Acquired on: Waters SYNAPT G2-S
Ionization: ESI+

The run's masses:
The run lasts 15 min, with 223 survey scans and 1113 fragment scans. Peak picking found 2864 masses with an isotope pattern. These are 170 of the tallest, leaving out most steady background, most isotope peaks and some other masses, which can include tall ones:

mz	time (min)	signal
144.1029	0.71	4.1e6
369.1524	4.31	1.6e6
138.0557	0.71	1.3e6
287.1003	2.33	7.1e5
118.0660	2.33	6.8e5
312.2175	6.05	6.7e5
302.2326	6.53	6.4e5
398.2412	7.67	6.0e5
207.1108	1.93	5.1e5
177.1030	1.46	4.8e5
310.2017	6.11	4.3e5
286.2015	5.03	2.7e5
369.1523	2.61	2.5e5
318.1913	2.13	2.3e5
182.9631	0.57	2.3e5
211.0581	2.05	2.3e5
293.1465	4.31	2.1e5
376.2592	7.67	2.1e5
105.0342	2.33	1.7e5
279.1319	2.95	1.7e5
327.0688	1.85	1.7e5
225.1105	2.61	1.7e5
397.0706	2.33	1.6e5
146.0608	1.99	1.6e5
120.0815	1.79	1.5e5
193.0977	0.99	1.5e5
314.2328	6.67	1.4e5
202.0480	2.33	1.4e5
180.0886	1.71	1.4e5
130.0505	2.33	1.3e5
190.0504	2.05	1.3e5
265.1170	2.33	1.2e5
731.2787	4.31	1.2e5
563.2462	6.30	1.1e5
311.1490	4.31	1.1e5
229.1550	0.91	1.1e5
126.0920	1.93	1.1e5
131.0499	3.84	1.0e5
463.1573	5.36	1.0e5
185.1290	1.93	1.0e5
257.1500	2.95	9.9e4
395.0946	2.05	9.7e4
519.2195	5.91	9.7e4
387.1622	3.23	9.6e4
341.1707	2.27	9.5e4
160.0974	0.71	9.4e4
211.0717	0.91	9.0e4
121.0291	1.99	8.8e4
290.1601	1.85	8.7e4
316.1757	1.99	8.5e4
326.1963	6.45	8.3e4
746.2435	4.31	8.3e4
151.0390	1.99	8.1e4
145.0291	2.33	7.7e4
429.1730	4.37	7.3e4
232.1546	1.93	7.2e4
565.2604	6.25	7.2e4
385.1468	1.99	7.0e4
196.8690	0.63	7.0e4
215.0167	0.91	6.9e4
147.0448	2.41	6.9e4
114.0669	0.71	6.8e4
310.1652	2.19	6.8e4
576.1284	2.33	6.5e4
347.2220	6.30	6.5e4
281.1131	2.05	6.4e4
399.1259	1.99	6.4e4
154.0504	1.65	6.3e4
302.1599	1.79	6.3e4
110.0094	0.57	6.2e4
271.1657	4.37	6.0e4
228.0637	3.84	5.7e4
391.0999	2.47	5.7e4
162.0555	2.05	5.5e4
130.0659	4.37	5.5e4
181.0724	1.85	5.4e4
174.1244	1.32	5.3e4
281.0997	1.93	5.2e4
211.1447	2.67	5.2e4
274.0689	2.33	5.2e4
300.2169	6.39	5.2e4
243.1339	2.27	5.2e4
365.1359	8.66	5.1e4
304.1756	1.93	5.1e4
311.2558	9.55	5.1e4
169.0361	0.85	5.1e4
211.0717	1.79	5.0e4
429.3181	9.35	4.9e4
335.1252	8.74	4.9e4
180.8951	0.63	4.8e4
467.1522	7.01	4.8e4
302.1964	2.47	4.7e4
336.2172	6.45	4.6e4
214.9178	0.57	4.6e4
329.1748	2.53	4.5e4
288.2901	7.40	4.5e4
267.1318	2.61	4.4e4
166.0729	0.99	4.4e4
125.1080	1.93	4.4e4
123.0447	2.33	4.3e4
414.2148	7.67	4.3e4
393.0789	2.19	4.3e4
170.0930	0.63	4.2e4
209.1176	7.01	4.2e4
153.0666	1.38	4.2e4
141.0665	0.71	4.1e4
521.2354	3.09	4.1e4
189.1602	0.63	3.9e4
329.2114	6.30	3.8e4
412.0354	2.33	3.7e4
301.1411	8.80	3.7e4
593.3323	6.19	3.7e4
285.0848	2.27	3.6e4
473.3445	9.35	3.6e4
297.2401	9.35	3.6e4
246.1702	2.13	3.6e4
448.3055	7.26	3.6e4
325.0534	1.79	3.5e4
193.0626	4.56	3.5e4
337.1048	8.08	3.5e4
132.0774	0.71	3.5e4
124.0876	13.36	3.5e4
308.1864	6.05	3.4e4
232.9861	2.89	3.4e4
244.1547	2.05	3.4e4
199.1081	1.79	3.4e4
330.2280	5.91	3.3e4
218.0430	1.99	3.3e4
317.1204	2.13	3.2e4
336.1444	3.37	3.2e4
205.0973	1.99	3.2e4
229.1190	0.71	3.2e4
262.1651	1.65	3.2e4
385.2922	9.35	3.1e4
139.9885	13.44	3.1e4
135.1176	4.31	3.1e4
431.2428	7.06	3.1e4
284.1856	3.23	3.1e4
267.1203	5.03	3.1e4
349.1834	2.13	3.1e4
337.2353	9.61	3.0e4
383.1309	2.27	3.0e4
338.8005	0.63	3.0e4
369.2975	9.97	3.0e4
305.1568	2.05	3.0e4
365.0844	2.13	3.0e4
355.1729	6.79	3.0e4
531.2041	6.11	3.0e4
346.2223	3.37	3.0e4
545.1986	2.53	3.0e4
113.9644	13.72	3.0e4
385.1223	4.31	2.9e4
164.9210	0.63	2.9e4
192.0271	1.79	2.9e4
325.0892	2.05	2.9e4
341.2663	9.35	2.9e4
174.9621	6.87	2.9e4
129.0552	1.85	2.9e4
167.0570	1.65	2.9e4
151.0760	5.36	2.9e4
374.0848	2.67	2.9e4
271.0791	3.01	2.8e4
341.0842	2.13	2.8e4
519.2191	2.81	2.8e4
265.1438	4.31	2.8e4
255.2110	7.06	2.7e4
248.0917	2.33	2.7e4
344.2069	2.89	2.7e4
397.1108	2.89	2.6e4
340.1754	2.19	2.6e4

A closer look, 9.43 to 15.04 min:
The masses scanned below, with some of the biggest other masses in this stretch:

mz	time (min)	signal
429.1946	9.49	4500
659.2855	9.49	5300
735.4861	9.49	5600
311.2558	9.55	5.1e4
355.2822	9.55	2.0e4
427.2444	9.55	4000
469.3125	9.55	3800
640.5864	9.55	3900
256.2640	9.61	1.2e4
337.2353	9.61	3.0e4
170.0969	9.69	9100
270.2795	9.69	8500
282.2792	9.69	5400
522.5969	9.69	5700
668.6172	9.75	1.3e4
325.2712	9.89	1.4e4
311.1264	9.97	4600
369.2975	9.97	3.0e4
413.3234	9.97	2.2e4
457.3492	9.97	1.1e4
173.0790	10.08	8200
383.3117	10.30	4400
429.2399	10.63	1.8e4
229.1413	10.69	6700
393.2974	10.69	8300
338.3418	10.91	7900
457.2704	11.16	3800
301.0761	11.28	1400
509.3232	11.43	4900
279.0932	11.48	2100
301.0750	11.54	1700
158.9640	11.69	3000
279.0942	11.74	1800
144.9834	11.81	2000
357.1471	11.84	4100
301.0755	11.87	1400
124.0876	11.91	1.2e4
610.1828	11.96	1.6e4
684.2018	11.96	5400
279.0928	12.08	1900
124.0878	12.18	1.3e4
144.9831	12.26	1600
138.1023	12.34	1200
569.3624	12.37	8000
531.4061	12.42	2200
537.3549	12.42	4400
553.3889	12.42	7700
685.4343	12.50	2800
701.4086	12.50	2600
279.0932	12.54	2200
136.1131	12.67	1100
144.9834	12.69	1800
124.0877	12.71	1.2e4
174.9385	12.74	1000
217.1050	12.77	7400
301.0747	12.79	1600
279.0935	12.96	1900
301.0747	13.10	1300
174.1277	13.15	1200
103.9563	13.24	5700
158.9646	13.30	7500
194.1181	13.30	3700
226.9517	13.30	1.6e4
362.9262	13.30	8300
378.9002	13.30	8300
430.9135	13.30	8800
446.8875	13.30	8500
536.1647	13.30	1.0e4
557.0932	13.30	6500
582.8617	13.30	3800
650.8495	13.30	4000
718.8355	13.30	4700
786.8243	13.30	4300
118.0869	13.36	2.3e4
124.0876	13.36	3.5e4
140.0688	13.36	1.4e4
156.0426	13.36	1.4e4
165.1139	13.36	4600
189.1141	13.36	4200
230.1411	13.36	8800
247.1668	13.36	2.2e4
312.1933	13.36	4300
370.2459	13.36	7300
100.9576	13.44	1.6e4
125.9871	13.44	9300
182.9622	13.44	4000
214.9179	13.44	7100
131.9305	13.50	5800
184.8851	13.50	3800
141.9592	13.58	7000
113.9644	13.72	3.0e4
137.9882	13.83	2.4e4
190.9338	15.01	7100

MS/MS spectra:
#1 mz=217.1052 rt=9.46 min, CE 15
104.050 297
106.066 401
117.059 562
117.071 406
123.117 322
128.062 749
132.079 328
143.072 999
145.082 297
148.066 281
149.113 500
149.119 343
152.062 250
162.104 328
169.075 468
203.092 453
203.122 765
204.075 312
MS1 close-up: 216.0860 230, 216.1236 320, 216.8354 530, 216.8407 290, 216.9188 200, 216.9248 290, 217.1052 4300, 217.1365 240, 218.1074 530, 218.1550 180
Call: By mass alone: 117.071 C9H9+, 106.066 C7H8N+, 104.050 C7H6N+.

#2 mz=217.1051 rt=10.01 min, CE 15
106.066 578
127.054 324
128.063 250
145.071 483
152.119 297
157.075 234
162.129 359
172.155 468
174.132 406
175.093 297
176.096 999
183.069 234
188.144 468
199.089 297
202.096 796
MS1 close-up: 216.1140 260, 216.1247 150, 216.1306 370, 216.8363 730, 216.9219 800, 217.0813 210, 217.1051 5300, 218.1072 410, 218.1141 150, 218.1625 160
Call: By mass alone: 127.054 C10H7+.

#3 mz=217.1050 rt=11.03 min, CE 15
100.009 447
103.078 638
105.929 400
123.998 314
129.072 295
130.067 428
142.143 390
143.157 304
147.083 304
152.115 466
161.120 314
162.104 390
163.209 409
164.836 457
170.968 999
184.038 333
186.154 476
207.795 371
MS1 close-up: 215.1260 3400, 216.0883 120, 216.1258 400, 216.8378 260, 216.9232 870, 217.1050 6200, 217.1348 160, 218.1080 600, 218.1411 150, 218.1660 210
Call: Not annotated.

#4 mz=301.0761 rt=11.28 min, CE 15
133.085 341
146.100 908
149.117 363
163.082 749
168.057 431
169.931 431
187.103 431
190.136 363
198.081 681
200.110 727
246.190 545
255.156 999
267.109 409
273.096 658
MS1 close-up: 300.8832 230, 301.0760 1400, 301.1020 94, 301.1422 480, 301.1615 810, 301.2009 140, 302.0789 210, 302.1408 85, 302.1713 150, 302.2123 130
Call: Best ion formula, uncertain: C18H15NaOP+. This ion alone may not settle the call. Much of the strong signal is not assigned to this ion. The spectrum may be mixed.

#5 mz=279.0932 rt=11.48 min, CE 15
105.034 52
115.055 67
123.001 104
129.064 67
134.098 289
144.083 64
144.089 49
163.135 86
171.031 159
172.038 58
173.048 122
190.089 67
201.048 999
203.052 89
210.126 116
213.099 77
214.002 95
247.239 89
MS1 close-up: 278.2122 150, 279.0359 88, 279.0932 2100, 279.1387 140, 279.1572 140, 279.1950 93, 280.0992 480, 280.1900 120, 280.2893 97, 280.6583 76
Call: [M+H]+ of C18H15OP, probably Triphenylphosphine oxide, O=P(c1ccccc1)(c1ccccc1)c1ccccc1. Likely class: Benzene and substituted derivatives.
Possible structures for C18H15OP [M+H]+ (probability):
  0.84 Triphenylphosphine oxide, O=P(c1ccccc1)(c1ccccc1)c1ccccc1
  0.16 other
Peak assignments:
  201.048: C12H10OP+ (C6H6 lost)

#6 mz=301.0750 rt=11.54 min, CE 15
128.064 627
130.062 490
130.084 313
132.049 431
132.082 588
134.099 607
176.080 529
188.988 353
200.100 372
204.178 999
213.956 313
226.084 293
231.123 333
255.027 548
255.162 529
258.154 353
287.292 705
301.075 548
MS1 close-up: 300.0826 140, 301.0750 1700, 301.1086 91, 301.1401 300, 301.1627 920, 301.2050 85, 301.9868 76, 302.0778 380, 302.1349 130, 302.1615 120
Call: Ion formula C18H15NaOP+; adduct and structure open. This ion alone may not settle the call. Much of the strong signal is not assigned to this ion. The spectrum may be mixed.

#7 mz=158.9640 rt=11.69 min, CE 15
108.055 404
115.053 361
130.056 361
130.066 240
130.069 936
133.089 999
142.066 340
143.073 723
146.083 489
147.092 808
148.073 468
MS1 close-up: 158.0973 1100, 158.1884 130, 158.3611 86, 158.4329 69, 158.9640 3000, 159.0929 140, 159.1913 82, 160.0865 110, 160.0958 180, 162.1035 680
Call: Not annotated.

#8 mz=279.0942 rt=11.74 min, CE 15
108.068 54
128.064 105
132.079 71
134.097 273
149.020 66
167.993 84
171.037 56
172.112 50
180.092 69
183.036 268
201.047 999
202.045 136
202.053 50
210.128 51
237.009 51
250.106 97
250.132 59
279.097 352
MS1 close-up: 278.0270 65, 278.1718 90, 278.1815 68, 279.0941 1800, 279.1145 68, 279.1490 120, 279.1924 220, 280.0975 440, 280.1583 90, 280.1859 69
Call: [M+H]+ of C18H15OP, probably Triphenylphosphine oxide, O=P(c1ccccc1)(c1ccccc1)c1ccccc1. Likely class: Benzene and substituted derivatives.
Possible structures for C18H15OP [M+H]+ (probability):
  0.75 Triphenylphosphine oxide, O=P(c1ccccc1)(c1ccccc1)c1ccccc1
  0.25 other
Peak assignments:
  279.097: C18H16OP+ (precursor)
  201.047: C12H10OP+ (C6H6 lost)

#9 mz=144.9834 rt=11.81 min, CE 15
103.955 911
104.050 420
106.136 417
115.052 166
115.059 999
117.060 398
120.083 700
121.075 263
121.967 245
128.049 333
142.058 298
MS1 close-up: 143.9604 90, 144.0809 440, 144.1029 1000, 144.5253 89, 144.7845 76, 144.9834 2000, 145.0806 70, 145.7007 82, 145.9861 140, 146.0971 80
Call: Best ion formula, uncertain: C5H2N2NaS+. This scan alone may not settle the call. Much of the strong signal is not assigned to this ion.

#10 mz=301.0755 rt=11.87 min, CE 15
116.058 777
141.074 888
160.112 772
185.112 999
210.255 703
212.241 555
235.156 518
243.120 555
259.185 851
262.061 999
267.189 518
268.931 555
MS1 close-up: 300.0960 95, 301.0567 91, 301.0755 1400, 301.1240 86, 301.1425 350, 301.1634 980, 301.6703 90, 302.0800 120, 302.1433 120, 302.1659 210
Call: Ion formula C18H15NaOP+; adduct and structure open. This ion alone may not settle the call. Much of the strong signal is not assigned to this ion. The spectrum may be mixed.

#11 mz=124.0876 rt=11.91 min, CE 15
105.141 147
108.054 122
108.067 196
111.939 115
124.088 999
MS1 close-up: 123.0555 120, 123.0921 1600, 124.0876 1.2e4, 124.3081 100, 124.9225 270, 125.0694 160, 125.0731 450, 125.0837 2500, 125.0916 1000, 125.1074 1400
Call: Ion formula C6H10N3+; adduct and structure open. This scan alone may not settle the call.

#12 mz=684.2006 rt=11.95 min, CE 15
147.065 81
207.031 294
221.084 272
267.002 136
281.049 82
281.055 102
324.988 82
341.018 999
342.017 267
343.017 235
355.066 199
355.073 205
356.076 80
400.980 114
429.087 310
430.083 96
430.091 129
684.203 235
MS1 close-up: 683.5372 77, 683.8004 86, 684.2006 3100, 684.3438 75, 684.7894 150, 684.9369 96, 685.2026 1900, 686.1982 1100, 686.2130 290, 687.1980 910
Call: Reads as siloxane background ion.

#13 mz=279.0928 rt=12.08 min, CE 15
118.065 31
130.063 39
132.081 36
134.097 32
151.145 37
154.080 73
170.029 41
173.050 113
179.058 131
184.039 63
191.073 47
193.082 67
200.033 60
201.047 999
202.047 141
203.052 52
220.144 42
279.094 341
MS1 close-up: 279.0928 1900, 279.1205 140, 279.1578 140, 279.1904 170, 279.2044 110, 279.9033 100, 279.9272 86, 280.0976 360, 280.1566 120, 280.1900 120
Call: [M+H]+ of C18H15OP, probably Triphenylphosphine oxide, O=P(c1ccccc1)(c1ccccc1)c1ccccc1. Likely class: Benzene and substituted derivatives. This scan alone may not settle the call.
Possible structures for C18H15OP [M+H]+ (probability):
  0.78 Triphenylphosphine oxide, O=P(c1ccccc1)(c1ccccc1)c1ccccc1
  0.22 other
Peak assignments:
  279.094: C18H16OP+ (precursor)
  201.047: C12H10OP+ (C6H6 lost)

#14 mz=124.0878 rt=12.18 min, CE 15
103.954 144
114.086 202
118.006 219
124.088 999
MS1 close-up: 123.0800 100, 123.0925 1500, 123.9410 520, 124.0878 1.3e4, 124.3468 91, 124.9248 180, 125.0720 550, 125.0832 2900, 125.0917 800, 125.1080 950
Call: Best ion formula, uncertain: C6H10N3+. This scan alone may not settle the call.

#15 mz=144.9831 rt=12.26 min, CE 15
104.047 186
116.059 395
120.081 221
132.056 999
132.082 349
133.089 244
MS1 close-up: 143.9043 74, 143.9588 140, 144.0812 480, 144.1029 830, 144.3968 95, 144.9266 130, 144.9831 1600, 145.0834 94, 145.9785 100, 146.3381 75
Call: Best ion formula, uncertain: C5H2N2NaS+. This scan alone may not settle the call. Much of the strong signal is not assigned to this ion.

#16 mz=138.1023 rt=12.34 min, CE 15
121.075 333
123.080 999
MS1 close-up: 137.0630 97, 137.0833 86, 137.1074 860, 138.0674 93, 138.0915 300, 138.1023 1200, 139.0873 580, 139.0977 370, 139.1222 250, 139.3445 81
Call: Ion formula C7H12N3+; adduct and structure open. This scan alone may not settle the call. The spectrum may be mixed.
Possible structures for C7H11N3 [M+H]+ (probability):
  0.11 2,4,6-triaminotoluene, Cc1c(N)cc(N)cc1N
  0.04 5-methylbenzene-1,2,4-triamine, Cc1cc(N)c(N)cc1N
  0.85 other
Peak assignments:
  121.075: C7H9N2+ (NH3 lost)

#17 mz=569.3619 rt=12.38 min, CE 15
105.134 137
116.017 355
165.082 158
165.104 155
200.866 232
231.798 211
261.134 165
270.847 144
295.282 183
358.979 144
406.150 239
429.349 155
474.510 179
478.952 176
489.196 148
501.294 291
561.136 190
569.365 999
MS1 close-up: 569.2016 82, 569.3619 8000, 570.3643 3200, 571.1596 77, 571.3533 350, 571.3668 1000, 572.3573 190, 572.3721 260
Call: Best ion formula, uncertain: C30H58KO5S+. This ion alone may not settle the call. Much of the strong signal is not assigned to this ion.

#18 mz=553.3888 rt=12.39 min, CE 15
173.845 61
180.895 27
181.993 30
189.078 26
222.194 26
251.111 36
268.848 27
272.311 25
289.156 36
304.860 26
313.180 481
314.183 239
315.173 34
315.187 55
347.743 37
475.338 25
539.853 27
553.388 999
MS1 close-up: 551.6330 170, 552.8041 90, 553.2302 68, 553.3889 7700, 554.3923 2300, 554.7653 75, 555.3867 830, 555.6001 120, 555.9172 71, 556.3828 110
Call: Appears at about the same time as scan 17, and the two masses fit one molecule, C30H58O5S, as [M+K]+ there and [M+Na]+ here. That would make the ion C30H58NaO5S+.
Possible structures for C30H58O5S [M+Na]+ (probability):
  0.24 Didodecyl 3,3'-sulphinylbispropionate, CCCCCCCCCCCCOC(=O)CC[S+]([O-])CCC(=O)OCCCCCCCCCCCC
  0.76 other
Peak assignments:
  553.388: C30H58NaO5S+ (precursor)
  313.180: C15H30NaO3S+
  251.111: C14H19O2S+

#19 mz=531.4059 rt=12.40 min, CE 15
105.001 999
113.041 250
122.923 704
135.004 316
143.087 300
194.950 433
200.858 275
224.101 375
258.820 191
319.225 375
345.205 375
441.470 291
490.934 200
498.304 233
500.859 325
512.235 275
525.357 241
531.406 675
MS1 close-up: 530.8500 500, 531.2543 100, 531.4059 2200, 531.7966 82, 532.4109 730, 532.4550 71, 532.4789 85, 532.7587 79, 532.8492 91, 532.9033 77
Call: Comes out with scan 17, and together they fit one molecule, C30H58O5S, as [M+K]+ there and [M+H]+ here. That would make the ion C30H59O5S+.

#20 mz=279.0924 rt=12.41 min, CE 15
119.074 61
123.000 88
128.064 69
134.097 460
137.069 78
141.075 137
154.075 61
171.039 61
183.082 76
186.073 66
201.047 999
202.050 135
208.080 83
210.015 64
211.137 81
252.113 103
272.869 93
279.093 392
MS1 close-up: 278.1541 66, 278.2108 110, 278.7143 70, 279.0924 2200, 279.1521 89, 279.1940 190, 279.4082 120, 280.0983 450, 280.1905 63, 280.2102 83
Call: [M+H]+ of C18H15OP; best candidate, uncertain: Triphenylphosphine oxide, O=P(c1ccccc1)(c1ccccc1)c1ccccc1. Likely class: Benzene and substituted derivatives.
Possible structures for C18H15OP [M+H]+ (probability):
  0.61 Triphenylphosphine oxide, O=P(c1ccccc1)(c1ccccc1)c1ccccc1
  0.39 other
Peak assignments:
  279.093: C18H16OP+ (precursor)
  201.047: C12H10OP+ (C6H6 lost)
  123.000: C6H4OP+

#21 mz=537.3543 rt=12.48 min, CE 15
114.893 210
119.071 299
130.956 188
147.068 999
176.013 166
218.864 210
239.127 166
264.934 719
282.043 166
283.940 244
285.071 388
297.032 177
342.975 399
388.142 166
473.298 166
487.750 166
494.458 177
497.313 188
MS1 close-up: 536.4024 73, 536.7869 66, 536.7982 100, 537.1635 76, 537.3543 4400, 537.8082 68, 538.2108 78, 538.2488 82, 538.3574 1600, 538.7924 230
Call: Best ion formula, uncertain: C29H54KO6+. This ion alone may not settle the call. Much of the strong signal is not assigned to this ion.

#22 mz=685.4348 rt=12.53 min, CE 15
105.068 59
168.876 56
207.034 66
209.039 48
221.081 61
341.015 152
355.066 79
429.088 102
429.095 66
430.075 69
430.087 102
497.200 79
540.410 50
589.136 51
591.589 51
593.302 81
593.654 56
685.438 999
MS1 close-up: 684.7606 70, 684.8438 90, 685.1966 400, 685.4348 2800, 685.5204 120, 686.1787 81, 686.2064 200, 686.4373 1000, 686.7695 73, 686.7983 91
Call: Ion formula C42H63NaO4P+; adduct and structure open. This ion alone may not settle the call.

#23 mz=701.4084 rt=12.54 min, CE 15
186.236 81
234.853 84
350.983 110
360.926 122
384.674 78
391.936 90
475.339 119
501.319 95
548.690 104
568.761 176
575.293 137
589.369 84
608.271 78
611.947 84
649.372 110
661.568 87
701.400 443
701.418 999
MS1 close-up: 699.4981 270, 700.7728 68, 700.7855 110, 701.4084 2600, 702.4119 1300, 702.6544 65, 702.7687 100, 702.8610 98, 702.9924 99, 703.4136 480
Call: Best ion formula, uncertain: C42H63KO4P+. This ion alone may not settle the call.

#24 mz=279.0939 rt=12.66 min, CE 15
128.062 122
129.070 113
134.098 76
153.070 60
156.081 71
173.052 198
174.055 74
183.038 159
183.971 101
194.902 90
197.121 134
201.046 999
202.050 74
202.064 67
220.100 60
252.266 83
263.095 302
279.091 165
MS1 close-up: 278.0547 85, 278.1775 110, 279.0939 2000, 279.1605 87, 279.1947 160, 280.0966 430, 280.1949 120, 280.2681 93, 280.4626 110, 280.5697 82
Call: [M+H]+ of C18H15OP, probably Triphenylphosphine oxide, O=P(c1ccccc1)(c1ccccc1)c1ccccc1. Likely class: Benzene and substituted derivatives.
Possible structures for C18H15OP [M+H]+ (probability):
  0.73 Triphenylphosphine oxide, O=P(c1ccccc1)(c1ccccc1)c1ccccc1
  0.27 other
Peak assignments:
  279.091: C18H16OP+ (precursor)
  201.046: C12H10OP+ (C6H6 lost)

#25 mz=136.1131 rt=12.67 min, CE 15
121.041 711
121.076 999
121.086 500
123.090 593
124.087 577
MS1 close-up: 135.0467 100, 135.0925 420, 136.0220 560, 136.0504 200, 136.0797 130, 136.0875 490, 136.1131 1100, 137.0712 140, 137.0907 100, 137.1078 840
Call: Ion formula C9H14N+; adduct and structure open. This scan alone may not settle the call. Much of the strong signal is not assigned to this ion. The spectrum may be mixed.

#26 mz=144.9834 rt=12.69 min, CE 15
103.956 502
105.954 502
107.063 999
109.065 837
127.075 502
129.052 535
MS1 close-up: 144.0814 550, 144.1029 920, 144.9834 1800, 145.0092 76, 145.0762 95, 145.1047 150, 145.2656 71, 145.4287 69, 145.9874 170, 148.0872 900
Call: Best ion formula, uncertain: C5H2N2NaS+. This scan alone may not settle the call. Much of the strong signal is not assigned to this ion.

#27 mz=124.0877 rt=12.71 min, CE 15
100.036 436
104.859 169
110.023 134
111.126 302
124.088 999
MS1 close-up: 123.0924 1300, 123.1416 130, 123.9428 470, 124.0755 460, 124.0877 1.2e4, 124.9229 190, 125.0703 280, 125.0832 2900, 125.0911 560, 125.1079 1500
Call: Ion formula C6H10N3+; adduct and structure open. This scan alone may not settle the call.

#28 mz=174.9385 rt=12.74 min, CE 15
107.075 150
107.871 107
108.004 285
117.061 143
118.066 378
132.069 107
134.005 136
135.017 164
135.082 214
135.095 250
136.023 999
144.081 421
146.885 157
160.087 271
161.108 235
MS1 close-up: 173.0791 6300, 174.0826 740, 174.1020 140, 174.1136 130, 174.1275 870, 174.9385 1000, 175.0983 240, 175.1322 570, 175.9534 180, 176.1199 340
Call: Unknown. The spectrum may be mixed.

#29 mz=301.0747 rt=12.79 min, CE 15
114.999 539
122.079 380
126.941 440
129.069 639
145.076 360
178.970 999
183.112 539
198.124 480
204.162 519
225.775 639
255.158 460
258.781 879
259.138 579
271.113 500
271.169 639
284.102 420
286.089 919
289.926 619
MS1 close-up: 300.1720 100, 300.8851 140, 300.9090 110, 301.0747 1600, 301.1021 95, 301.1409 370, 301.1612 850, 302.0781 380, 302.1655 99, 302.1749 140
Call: Ion formula C18H15NaOP+; adduct and structure open. This ion alone may not settle the call. Much of the strong signal is not assigned to this ion. The spectrum may be mixed.

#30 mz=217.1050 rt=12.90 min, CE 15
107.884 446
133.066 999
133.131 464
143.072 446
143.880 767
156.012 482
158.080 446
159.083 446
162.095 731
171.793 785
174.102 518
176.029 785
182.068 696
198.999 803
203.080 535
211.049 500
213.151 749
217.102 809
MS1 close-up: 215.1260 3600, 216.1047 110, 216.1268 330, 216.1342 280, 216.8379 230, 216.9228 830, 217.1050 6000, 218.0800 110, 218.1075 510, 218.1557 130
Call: Precursor loses H2O + NH3 to 182.068.

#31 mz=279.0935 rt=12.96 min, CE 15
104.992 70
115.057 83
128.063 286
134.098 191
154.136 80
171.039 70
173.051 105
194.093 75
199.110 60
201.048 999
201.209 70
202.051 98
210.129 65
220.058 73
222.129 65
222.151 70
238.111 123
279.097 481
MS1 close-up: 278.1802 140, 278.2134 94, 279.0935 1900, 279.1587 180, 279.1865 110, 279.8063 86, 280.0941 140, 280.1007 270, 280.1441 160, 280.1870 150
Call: [M+H]+ of C18H15OP; best candidate, uncertain: Triphenylphosphine oxide, O=P(c1ccccc1)(c1ccccc1)c1ccccc1. Likely class: Benzene and substituted derivatives.
Possible structures for C18H15OP [M+H]+ (probability):
  0.61 Triphenylphosphine oxide, O=P(c1ccccc1)(c1ccccc1)c1ccccc1
  0.39 other
Peak assignments:
  279.097: C18H16OP+ (precursor)
  201.048: C12H10OP+ (C6H6 lost)

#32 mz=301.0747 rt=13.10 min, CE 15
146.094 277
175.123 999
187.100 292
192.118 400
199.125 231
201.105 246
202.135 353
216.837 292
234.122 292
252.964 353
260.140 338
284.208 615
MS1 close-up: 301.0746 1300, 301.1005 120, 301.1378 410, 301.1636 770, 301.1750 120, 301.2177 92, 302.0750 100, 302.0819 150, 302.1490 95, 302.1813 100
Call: Ion formula C18H15NaOP+; adduct and structure open. This ion alone may not settle the call. Much of the strong signal is not assigned to this ion. The spectrum may be mixed.

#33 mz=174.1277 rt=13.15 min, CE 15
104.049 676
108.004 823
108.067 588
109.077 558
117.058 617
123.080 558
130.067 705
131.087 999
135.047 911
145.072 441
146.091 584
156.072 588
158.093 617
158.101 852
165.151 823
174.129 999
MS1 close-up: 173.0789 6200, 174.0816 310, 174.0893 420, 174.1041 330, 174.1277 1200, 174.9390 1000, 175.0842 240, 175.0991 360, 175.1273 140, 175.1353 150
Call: Best ion formula, uncertain: C12H16N+. Much of the strong signal is not assigned to this ion. The spectrum may be mixed.

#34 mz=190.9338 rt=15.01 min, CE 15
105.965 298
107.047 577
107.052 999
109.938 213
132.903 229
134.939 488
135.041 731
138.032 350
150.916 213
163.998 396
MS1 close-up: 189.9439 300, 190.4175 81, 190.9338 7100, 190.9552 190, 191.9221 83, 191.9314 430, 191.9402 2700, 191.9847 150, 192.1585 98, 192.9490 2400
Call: Reads as inorganic or metal-containing ion. This scan alone may not settle the call.

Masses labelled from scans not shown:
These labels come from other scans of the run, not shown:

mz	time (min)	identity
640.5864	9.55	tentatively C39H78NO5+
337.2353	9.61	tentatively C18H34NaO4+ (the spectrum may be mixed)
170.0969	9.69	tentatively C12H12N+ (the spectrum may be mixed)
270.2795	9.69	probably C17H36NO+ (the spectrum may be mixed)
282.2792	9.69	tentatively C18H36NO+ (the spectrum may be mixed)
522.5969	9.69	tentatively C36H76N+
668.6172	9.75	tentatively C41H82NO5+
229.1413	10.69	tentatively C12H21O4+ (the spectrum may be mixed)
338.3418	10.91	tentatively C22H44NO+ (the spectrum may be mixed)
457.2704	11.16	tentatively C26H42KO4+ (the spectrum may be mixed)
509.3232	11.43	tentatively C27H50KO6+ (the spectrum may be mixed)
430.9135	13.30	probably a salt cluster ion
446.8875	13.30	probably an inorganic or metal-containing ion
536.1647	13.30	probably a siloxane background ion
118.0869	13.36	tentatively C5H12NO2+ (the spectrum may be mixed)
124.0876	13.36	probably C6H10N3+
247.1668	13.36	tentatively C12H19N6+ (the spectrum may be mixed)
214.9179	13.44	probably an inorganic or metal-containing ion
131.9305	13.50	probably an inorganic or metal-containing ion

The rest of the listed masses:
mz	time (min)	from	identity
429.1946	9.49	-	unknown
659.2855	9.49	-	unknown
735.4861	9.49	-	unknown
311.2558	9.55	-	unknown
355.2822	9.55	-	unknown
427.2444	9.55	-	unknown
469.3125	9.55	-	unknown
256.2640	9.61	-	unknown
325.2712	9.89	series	probably a PEG-type polymer or detergent, in a series with steps of C2H4O
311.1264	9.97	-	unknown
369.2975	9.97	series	probably a PEG-type polymer or detergent, in a series with steps of C2H4O
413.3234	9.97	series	probably a PEG-type polymer or detergent, in a series with steps of C2H4O
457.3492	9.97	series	probably a PEG-type polymer or detergent, in a series with steps of C2H4O
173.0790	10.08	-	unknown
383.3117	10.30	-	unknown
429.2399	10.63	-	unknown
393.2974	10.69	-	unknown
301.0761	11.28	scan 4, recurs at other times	tentatively C18H15NaOP+ (the spectrum may be mixed) (perhaps background, or a peak's tail)
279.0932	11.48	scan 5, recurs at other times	likely Triphenylphosphine oxide, C18H15OP [M+H]+, usually a lab contaminant (perhaps background, or a peak's tail)
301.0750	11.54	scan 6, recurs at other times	probably C18H15NaOP+ (the spectrum may be mixed) (perhaps background, or a peak's tail)
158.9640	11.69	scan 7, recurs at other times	unknown (perhaps background, or a peak's tail)
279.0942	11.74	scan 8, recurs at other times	likely Triphenylphosphine oxide, C18H15OP [M+H]+, usually a lab contaminant (perhaps background, or a peak's tail)
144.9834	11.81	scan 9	tentatively C5H2N2NaS+ (the spectrum may be mixed)
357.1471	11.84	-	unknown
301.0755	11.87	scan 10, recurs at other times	probably C18H15NaOP+ (the spectrum may be mixed) (perhaps background, or a peak's tail)
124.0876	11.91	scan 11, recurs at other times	probably C6H10N3+ (perhaps background, or a peak's tail)
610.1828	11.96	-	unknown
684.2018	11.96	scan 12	probably a siloxane background ion
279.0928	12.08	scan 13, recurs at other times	likely Triphenylphosphine oxide, C18H15OP [M+H]+, usually a lab contaminant (perhaps background, or a peak's tail)
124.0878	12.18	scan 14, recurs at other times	tentatively C6H10N3+ (perhaps background, or a peak's tail)
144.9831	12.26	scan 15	tentatively C5H2N2NaS+ (the spectrum may be mixed)
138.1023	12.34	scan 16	probably C7H12N3+ (the spectrum may be mixed)
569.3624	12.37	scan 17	tentatively C30H58KO5S+ (the spectrum may be mixed), which with 531.4061 and 553.3889 fits [M+K]+ of C30H58O5S
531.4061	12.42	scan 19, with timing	probably [M+H]+ of the molecule that gives 569.3624 (tentatively C30H58O5S)
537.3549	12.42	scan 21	tentatively C29H54KO6+ (the spectrum may be mixed)
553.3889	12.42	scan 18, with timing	probably [M+Na]+ of the molecule that gives 569.3624 (tentatively C30H58O5S)
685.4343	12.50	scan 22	probably C42H63NaO4P+
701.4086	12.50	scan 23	tentatively C42H63KO4P+
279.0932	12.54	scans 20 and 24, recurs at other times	likely Triphenylphosphine oxide, C18H15OP [M+H]+, usually a lab contaminant (perhaps background, or a peak's tail)
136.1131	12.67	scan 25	probably C9H14N+ (the spectrum may be mixed)
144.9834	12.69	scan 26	tentatively C5H2N2NaS+ (the spectrum may be mixed)
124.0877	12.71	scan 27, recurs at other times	probably C6H10N3+ (perhaps background, or a peak's tail)
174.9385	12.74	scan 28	unknown
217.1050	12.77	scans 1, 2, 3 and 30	unknown
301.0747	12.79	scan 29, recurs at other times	probably C18H15NaOP+ (the spectrum may be mixed) (perhaps background, or a peak's tail)
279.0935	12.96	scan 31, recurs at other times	tentatively Triphenylphosphine oxide, C18H15OP [M+H]+, usually a lab contaminant (perhaps background, or a peak's tail)
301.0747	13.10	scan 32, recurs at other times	probably C18H15NaOP+ (the spectrum may be mixed) (perhaps background, or a peak's tail)
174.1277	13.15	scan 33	tentatively C12H16N+ (the spectrum may be mixed)
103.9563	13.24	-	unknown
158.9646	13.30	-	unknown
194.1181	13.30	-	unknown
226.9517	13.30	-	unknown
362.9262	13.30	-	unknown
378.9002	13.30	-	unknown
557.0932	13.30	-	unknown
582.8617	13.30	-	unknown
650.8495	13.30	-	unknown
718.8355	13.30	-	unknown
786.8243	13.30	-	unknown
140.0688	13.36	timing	probably [M+Na]+ of the molecule that gives 118.0869 (tentatively C5H11NO2)
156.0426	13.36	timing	probably [M+K]+ of the molecule that gives 118.0869 (tentatively C5H11NO2)
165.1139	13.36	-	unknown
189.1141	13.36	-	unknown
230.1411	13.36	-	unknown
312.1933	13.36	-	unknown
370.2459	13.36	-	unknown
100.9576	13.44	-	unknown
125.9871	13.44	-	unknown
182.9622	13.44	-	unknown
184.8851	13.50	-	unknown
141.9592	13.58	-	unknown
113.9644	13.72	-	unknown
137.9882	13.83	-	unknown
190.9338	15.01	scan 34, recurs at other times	probably an inorganic or metal-containing ion (perhaps background, or a peak's tail)

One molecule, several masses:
- At 12.37 min, 3 masses probably come from one molecule, C30H58O5S: 569.3624 [M+K]+, 531.4061 [M+H]+ and 553.3889 [M+Na]+.
- At 13.36 min, 3 masses probably come from one molecule, C5H11NO2: 118.0869 [M+H]+, 140.0688 [M+Na]+ and 156.0426 [M+K]+.